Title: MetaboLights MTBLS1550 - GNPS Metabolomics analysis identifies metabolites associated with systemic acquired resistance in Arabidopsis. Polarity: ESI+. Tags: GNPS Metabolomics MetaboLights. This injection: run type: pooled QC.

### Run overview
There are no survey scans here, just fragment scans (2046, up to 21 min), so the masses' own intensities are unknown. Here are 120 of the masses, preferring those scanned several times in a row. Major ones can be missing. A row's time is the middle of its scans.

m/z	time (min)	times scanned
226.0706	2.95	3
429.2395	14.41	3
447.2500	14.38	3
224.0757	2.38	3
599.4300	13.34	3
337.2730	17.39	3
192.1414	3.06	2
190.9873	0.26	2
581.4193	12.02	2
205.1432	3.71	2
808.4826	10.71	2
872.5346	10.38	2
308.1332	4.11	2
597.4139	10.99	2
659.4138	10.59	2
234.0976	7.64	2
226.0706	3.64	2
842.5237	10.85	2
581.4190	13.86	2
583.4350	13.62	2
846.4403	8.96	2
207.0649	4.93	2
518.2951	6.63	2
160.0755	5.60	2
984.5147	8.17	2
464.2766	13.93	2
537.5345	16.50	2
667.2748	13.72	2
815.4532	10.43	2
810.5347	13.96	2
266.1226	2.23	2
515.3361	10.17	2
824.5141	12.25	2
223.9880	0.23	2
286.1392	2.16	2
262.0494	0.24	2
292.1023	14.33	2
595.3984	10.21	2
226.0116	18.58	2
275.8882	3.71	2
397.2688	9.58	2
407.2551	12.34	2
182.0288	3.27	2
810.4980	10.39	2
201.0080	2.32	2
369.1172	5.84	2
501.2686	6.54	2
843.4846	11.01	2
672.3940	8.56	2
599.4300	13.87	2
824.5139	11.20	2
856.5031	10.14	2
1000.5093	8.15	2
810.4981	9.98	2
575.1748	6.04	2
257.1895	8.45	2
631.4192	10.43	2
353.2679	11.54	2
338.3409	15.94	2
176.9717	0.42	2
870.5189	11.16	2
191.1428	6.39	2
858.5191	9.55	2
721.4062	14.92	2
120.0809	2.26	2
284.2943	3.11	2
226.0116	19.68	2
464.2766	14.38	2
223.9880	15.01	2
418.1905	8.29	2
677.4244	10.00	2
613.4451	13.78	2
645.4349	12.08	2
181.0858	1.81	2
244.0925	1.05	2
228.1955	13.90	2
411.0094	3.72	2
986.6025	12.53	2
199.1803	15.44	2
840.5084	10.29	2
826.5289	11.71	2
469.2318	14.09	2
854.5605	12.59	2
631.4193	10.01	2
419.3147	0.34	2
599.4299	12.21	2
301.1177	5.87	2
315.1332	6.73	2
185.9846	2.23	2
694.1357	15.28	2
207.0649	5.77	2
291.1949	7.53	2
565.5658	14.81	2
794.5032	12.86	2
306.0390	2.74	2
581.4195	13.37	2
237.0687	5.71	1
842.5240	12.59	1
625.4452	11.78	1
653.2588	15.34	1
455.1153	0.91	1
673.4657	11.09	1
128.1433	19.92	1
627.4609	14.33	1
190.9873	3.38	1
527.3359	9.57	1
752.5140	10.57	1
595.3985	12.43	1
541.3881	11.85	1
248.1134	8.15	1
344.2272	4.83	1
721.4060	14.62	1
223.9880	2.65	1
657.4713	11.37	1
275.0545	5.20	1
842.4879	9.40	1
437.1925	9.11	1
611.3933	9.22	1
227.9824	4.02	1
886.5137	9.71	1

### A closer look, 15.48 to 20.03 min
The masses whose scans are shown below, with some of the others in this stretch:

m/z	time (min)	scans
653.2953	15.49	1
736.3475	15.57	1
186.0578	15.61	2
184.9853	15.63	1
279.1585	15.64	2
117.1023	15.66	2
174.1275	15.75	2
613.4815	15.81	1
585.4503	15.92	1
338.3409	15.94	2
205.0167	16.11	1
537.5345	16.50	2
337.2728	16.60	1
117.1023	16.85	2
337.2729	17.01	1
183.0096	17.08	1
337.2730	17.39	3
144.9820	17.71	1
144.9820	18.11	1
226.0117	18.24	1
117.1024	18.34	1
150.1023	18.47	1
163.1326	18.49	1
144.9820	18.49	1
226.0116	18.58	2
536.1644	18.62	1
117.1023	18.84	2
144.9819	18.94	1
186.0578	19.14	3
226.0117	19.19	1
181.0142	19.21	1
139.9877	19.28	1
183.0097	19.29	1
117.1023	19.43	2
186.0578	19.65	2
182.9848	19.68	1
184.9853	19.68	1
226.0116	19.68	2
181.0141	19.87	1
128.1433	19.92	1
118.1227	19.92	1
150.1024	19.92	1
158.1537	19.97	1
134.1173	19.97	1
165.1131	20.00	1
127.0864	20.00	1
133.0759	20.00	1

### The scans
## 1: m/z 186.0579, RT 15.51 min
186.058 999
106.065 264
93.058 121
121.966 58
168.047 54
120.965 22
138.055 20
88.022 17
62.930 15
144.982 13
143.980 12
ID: Best ion formula, uncertain: C8H12NO2S+. Estimated probability 0.60.
Peaks:
  88.022 = C3H6NS+ (C5H6O2 lost)
  93.058 = C6H7N+•
  106.065 = C7H8N+ (CH4O2S lost)
  138.055 = C7H8NO2+ (CH4S lost)
  168.047 = C8H10NOS+ (H2O lost)
  186.058 = C8H12NO2S+ (precursor)

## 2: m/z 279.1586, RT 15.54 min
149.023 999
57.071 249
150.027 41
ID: Likely formula C16H22O4 ([M+H]+, ion C16H23O4+). Estimated probability 0.99. Likely class: Benzene and substituted derivatives.
Peaks:
  57.071 = C4H9+
  149.023 = C8H5O3+ (C8H18O lost)

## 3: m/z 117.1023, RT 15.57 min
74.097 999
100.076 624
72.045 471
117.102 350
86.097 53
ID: [M+H]+ of C5H12N2O, probably 1,1-diethylurea, CCN(CC)C(N)=O. Estimated probability 0.75.
Structure candidates for C5H12N2O [M+H]+, most likely first:
  1,1-diethylurea, CCN(CC)C(N)=O 0.75
  other 0.25
Peaks:
  72.045 = C3H6NO+ (C2H7N lost)
  74.097 = C4H12N+ (HNCO lost)
  100.076 = C5H10NO+ (NH3 lost)
  117.102 = C5H13N2O+ (precursor)

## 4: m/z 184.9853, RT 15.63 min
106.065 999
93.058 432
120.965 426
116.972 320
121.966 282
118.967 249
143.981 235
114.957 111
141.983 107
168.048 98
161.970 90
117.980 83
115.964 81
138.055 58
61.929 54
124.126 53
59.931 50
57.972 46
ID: Likely inorganic or metal-containing ion. Estimated probability 0.80.

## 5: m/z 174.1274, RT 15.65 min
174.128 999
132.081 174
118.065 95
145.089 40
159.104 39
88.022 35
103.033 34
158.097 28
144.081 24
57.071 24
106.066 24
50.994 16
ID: Tentatively 2,2,4-Trimethyl-1,2-dihydroquinoline, CC1=CC(C)(C)Nc2ccccc21 (C12H15N, [M+H]+). Estimated probability 0.58. Likely class: Quinolines and derivatives.
Structure candidates for C12H15N [M+H]+, most likely first:
  2,2,4-Trimethyl-1,2-dihydroquinoline, CC1=CC(C)(C)Nc2ccccc21 0.58
  other 0.42
Peaks:
  57.071 = C4H9+ (C8H7N lost)
  106.066 = C7H8N+ (C5H8 lost)
  118.065 = C8H8N+ (C4H8 lost)
  132.081 = C9H10N+ (C3H6 lost)
  144.081 = C10H10N+ (C2H6 lost)
  145.089 = C10H11N+•
  158.097 = C11H12N+ (CH4 lost)
  159.104 = C11H13N+•
  174.128 = C12H16N+ (precursor)

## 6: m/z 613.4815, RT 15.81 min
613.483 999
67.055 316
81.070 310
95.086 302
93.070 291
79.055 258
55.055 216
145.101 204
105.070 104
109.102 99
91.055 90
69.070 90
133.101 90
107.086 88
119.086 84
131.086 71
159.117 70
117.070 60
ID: The ion is C39H65O5+. Estimated probability 1.00. Likely class: Glycerolipids.
Peaks:
  55.055 = C4H7+
  67.055 = C5H7+
  69.070 = C5H9+
  79.055 = C6H7+
  81.070 = C6H9+
  91.055 = C7H7+
  93.070 = C7H9+
  95.086 = C7H11+
  105.070 = C8H9+
  107.086 = C8H11+
  109.102 = C8H13+
  117.070 = C9H9+
  119.086 = C9H11+
  131.086 = C10H11+
  133.101 = C10H13+
  145.101 = C11H13+
  159.117 = C12H15+
  613.483 = C39H65O5+ (precursor)

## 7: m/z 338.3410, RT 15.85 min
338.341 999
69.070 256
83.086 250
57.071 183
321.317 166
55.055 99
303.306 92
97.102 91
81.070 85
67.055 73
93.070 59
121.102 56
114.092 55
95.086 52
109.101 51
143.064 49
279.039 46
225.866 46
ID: The ion is C22H44NO+. Estimated probability 1.00.
Peaks:
  55.055 = C4H7+
  57.071 = C4H9+
  67.055 = C5H7+
  69.070 = C5H9+
  81.070 = C6H9+
  83.086 = C6H11+
  93.070 = C7H9+
  95.086 = C7H11+
  97.102 = C7H13+
  109.101 = C8H13+
  114.092 = C6H12NO+
  121.102 = C9H13+
  303.306 = C22H39+ (H2O + NH3 lost)
  321.317 = C22H41O+ (NH3 lost)
  338.341 = C22H44NO+ (precursor)

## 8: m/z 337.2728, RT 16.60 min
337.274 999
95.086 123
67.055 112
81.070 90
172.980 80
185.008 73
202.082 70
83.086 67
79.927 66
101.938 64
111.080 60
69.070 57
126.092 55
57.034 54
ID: The ion is C21H37O3+. Estimated probability 0.92.
Peaks:
  57.034 = C3H5O+
  67.055 = C5H7+
  69.070 = C5H9+
  81.070 = C6H9+
  83.086 = C6H11+
  95.086 = C7H11+
  111.080 = C7H11O+
  337.274 = C21H37O3+ (precursor)

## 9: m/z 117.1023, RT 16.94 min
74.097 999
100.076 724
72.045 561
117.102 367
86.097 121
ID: The ion is C5H13N2O+. Estimated probability 1.00. Likely class: Organic carbonic acids and derivatives.
Peaks:
  72.045 = C3H6NO+ (C2H7N lost)
  74.097 = C4H12N+ (HNCO lost)
  100.076 = C5H10NO+ (NH3 lost)
  117.102 = C5H13N2O+ (precursor)

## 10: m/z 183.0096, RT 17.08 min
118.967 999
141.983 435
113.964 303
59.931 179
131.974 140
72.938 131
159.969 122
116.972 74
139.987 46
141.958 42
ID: Likely inorganic or metal-containing ion. Estimated probability 0.80.

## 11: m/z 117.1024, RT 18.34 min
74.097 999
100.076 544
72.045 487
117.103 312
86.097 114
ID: [M+H]+ of C5H12N2O, probably 1,1-diethylurea, CCN(CC)C(N)=O. Estimated probability 0.75. Likely class: Organic carbonic acids and derivatives.
Structure candidates for C5H12N2O [M+H]+, most likely first:
  1,1-diethylurea, CCN(CC)C(N)=O 0.75
  other 0.25
Peaks:
  72.045 = C3H6NO+ (C2H7N lost)
  74.097 = C4H12N+ (HNCO lost)
  100.076 = C5H10NO+ (NH3 lost)
  117.103 = C5H13N2O+ (precursor)

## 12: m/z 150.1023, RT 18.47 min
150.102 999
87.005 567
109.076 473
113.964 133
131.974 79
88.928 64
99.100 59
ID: Best ion formula, uncertain: C8H12N3+. The call may need more than this one scan.

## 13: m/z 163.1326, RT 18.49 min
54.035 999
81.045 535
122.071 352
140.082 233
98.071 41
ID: Best ion formula, uncertain: C8H19O3+. Much of the strong signal is not assigned to this ion.

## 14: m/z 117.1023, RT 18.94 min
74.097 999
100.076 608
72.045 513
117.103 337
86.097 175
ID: [M+H]+ of C5H12N2O, probably 1,1-diethylurea, CCN(CC)C(N)=O. Estimated probability 0.75. Likely class: Organic carbonic acids and derivatives.
Structure candidates for C5H12N2O [M+H]+, most likely first:
  1,1-diethylurea, CCN(CC)C(N)=O 0.75
  other 0.25
Peaks:
  72.045 = C3H6NO+ (C2H7N lost)
  74.097 = C4H12N+ (HNCO lost)
  100.076 = C5H10NO+ (NH3 lost)
  117.103 = C5H13N2O+ (precursor)

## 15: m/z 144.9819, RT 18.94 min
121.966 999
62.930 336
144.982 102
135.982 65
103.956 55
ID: Likely inorganic or metal-containing ion. Estimated probability 0.80.

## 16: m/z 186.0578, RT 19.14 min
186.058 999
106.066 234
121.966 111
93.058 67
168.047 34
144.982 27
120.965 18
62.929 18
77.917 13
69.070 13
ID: Best ion formula, uncertain: C8H12NO2S+. Estimated probability 0.60.
Peaks:
  69.070 = C5H9+ (C3H3NO2S lost)
  93.058 = C6H7N+•
  106.066 = C7H8N+ (CH4O2S lost)
  168.047 = C8H10NOS+ (H2O lost)
  186.058 = C8H12NO2S+ (precursor)

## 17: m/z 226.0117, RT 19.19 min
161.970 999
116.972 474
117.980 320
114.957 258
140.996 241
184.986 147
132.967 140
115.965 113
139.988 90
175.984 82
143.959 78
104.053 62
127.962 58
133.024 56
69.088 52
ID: Likely inorganic or metal-containing ion. Estimated probability 0.80.

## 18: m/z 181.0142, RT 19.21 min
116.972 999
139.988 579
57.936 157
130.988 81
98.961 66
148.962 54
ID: Likely inorganic or metal-containing ion. Estimated probability 0.80.

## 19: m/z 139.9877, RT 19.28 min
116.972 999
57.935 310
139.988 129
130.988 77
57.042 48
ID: Likely inorganic or metal-containing ion. Estimated probability 0.65.

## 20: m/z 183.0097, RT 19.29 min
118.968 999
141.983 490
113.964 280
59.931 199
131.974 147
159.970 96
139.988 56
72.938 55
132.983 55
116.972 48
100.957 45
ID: Likely inorganic or metal-containing ion. Estimated probability 0.80.

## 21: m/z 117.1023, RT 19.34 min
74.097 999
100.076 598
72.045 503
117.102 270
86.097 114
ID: [M+H]+ of C5H12N2O, probably 1,1-diethylurea, CCN(CC)C(N)=O. Estimated probability 0.75. Likely class: Organic carbonic acids and derivatives.
Structure candidates for C5H12N2O [M+H]+, most likely first:
  1,1-diethylurea, CCN(CC)C(N)=O 0.75
  other 0.25
Peaks:
  72.045 = C3H6NO+ (C2H7N lost)
  74.097 = C4H12N+ (HNCO lost)
  100.076 = C5H10NO+ (NH3 lost)
  117.102 = C5H13N2O+ (precursor)

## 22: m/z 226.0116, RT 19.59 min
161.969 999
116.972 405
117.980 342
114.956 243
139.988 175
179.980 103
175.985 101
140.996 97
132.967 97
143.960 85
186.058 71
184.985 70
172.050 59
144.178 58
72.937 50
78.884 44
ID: Likely inorganic or metal-containing ion. Estimated probability 0.80.

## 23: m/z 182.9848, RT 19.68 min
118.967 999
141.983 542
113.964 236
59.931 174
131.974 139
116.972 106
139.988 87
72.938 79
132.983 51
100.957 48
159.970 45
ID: Likely inorganic or metal-containing ion. Estimated probability 0.80.

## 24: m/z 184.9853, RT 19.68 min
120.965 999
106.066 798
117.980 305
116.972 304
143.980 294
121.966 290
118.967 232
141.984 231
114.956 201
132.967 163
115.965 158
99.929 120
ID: Likely inorganic or metal-containing ion. Estimated probability 0.80.

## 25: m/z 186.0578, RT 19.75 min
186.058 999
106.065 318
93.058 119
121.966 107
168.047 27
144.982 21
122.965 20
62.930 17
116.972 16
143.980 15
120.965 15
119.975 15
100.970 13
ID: Best ion formula, uncertain: C8H12NO2S+. Estimated probability 0.60.
Peaks:
  93.058 = C6H7N+•
  100.970 = C3HO2S+ (C5H11N lost)
  106.065 = C7H8N+ (CH4O2S lost)
  186.058 = C8H12NO2S+ (precursor)

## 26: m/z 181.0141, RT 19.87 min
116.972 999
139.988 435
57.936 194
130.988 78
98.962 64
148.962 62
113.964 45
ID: Likely inorganic or metal-containing ion. Estimated probability 0.80.

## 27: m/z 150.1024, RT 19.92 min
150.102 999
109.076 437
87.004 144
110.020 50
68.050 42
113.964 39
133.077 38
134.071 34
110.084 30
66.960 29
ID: The ion is C8H12N3+. This scan alone may not settle the call. Estimated probability 0.98.
Peaks:
  68.050 = C4H6N+ (C4H6N2 lost)
  109.076 = C6H9N2+ (C2H3N lost)
  133.077 = C8H9N2+ (NH3 lost)
  134.071 = C7H8N3+ (CH4 lost)
  150.102 = C8H12N3+ (precursor)

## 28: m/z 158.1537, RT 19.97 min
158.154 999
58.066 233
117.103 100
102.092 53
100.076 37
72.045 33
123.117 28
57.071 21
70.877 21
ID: Likely formula C9H19NO ([M+H]+, ion C9H20NO+). Estimated probability 0.72.
Structure candidates for C9H19NO [M+H]+, most likely first:
  2,2,6,6-Tetramethyl-4-piperidinol, CC1(C)CC(O)CC(C)(C)N1 0.18
  4-(tert-butylamino)pentan-2-one, CC(=O)CC(C)NC(C)(C)C 0.05
  other 0.77
Peaks:
  57.071 = C4H9+ (C5H11NO lost)
  58.066 = C3H8N+ (C6H12O lost)
  72.045 = C3H6NO+ (C6H14 lost)
  100.076 = C5H10NO+ (C4H10 lost)
  102.092 = C5H12NO+ (C4H8 lost)
  123.117 = C9H15+ (H2O + NH3 lost)
  158.154 = C9H20NO+ (precursor)

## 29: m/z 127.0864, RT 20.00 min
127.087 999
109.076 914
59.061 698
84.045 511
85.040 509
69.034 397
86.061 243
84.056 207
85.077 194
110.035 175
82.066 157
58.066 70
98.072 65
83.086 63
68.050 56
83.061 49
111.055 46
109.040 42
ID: Likely formula C6H10N2O ([M+H]+, ion C6H11N2O+). Estimated probability 0.82.
Structure candidates for C6H10N2O [M+H]+, most likely first:
  2,4-dimethyl-4,5-dihydro-1H-pyrimidin-6-one, CC1=NC(C)CC(=O)N1 0.09
  2,5-dimethyl-4,5-dihydro-1H-pyrimidin-6-one, CC1=NCC(C)C(=O)N1 0.05
  other 0.86
Peaks:
  58.066 = C3H8N+ (C3H3NO lost)
  59.061 = C2H7N2+ (C4H4O lost)
  68.050 = C4H6N+ (C2H5NO lost)
  69.034 = C4H5O+ (C2H6N2 lost)
  82.066 = C5H8N+ (CH3NO lost)
  83.061 = C4H7N2+ (C2H4O lost)
  84.045 = C4H6NO+ (C2H5N lost)
  85.040 = C3H5N2O+ (C3H6 lost)
  85.077 = C4H9N2+ (C2H2O lost)
  86.061 = C4H8NO+ (C2H3N lost)
  109.076 = C6H9N2+ (H2O lost)
  111.055 = C5H7N2O+ (CH4 lost)
  127.087 = C6H11N2O+ (precursor)

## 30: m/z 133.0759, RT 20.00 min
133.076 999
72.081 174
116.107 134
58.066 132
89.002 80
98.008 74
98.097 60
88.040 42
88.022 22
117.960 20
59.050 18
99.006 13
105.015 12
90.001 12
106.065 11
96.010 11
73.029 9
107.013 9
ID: Best ion formula, uncertain: C8H9N2+. This ion alone may not settle the call.

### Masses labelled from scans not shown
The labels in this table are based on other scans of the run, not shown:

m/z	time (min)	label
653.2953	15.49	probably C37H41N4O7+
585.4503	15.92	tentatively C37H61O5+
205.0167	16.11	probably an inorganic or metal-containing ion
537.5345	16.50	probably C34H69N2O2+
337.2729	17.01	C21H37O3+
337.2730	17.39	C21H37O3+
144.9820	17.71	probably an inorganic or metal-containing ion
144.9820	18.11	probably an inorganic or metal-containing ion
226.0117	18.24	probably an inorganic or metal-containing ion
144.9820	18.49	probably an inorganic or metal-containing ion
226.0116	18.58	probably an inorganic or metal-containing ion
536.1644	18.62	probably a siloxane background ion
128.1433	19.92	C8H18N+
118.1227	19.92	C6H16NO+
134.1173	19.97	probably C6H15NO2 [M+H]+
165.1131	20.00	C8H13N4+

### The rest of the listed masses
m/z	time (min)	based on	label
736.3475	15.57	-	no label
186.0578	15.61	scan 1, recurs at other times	tentatively C8H12NO2S+ (perhaps background, or a peak's tail)
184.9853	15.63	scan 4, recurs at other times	probably an inorganic or metal-containing ion (perhaps background, or a peak's tail)
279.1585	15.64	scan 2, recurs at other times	probably C16H22O4 [M+H]+ (perhaps background, or a peak's tail)
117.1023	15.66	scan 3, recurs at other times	likely 1,1-diethylurea, C5H12N2O [M+H]+, usually a lab contaminant (perhaps background, or a peak's tail)
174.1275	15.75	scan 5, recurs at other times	tentatively 2,2,4-Trimethyl-1,2-dihydroquinoline, C12H15N [M+H]+, usually a lab contaminant (perhaps background, or a peak's tail)
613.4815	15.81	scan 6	C39H65O5+
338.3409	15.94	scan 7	C22H44NO+
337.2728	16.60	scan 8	C21H37O3+
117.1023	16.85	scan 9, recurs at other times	C5H13N2O+ (perhaps background, or a peak's tail)
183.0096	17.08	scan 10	probably an inorganic or metal-containing ion
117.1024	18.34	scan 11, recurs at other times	likely 1,1-diethylurea, C5H12N2O [M+H]+, usually a lab contaminant (perhaps background, or a peak's tail)
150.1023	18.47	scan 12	tentatively C8H12N3+
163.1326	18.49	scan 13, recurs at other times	tentatively C8H19O3+ (the spectrum may be mixed) (perhaps background, or a peak's tail)
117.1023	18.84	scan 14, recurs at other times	likely 1,1-diethylurea, C5H12N2O [M+H]+, usually a lab contaminant (perhaps background, or a peak's tail)
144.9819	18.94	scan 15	probably an inorganic or metal-containing ion
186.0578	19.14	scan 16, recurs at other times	tentatively C8H12NO2S+ (perhaps background, or a peak's tail)
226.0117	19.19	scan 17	probably an inorganic or metal-containing ion
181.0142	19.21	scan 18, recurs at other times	probably an inorganic or metal-containing ion (perhaps background, or a peak's tail)
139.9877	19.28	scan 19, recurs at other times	probably an inorganic or metal-containing ion (perhaps background, or a peak's tail)
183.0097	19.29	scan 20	probably an inorganic or metal-containing ion
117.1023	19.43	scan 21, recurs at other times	likely 1,1-diethylurea, C5H12N2O [M+H]+, usually a lab contaminant (perhaps background, or a peak's tail)
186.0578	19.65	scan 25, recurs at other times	tentatively C8H12NO2S+ (perhaps background, or a peak's tail)
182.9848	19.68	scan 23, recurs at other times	probably an inorganic or metal-containing ion (perhaps background, or a peak's tail)
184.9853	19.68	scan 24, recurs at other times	probably an inorganic or metal-containing ion (perhaps background, or a peak's tail)
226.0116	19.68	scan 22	probably an inorganic or metal-containing ion
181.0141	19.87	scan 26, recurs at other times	probably an inorganic or metal-containing ion (perhaps background, or a peak's tail)
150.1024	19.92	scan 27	probably C8H12N3+
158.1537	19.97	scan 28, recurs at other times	probably C9H19NO [M+H]+ (perhaps background, or a peak's tail)
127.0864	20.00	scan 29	probably C6H10N2O [M+H]+
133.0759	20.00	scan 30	tentatively C8H9N2+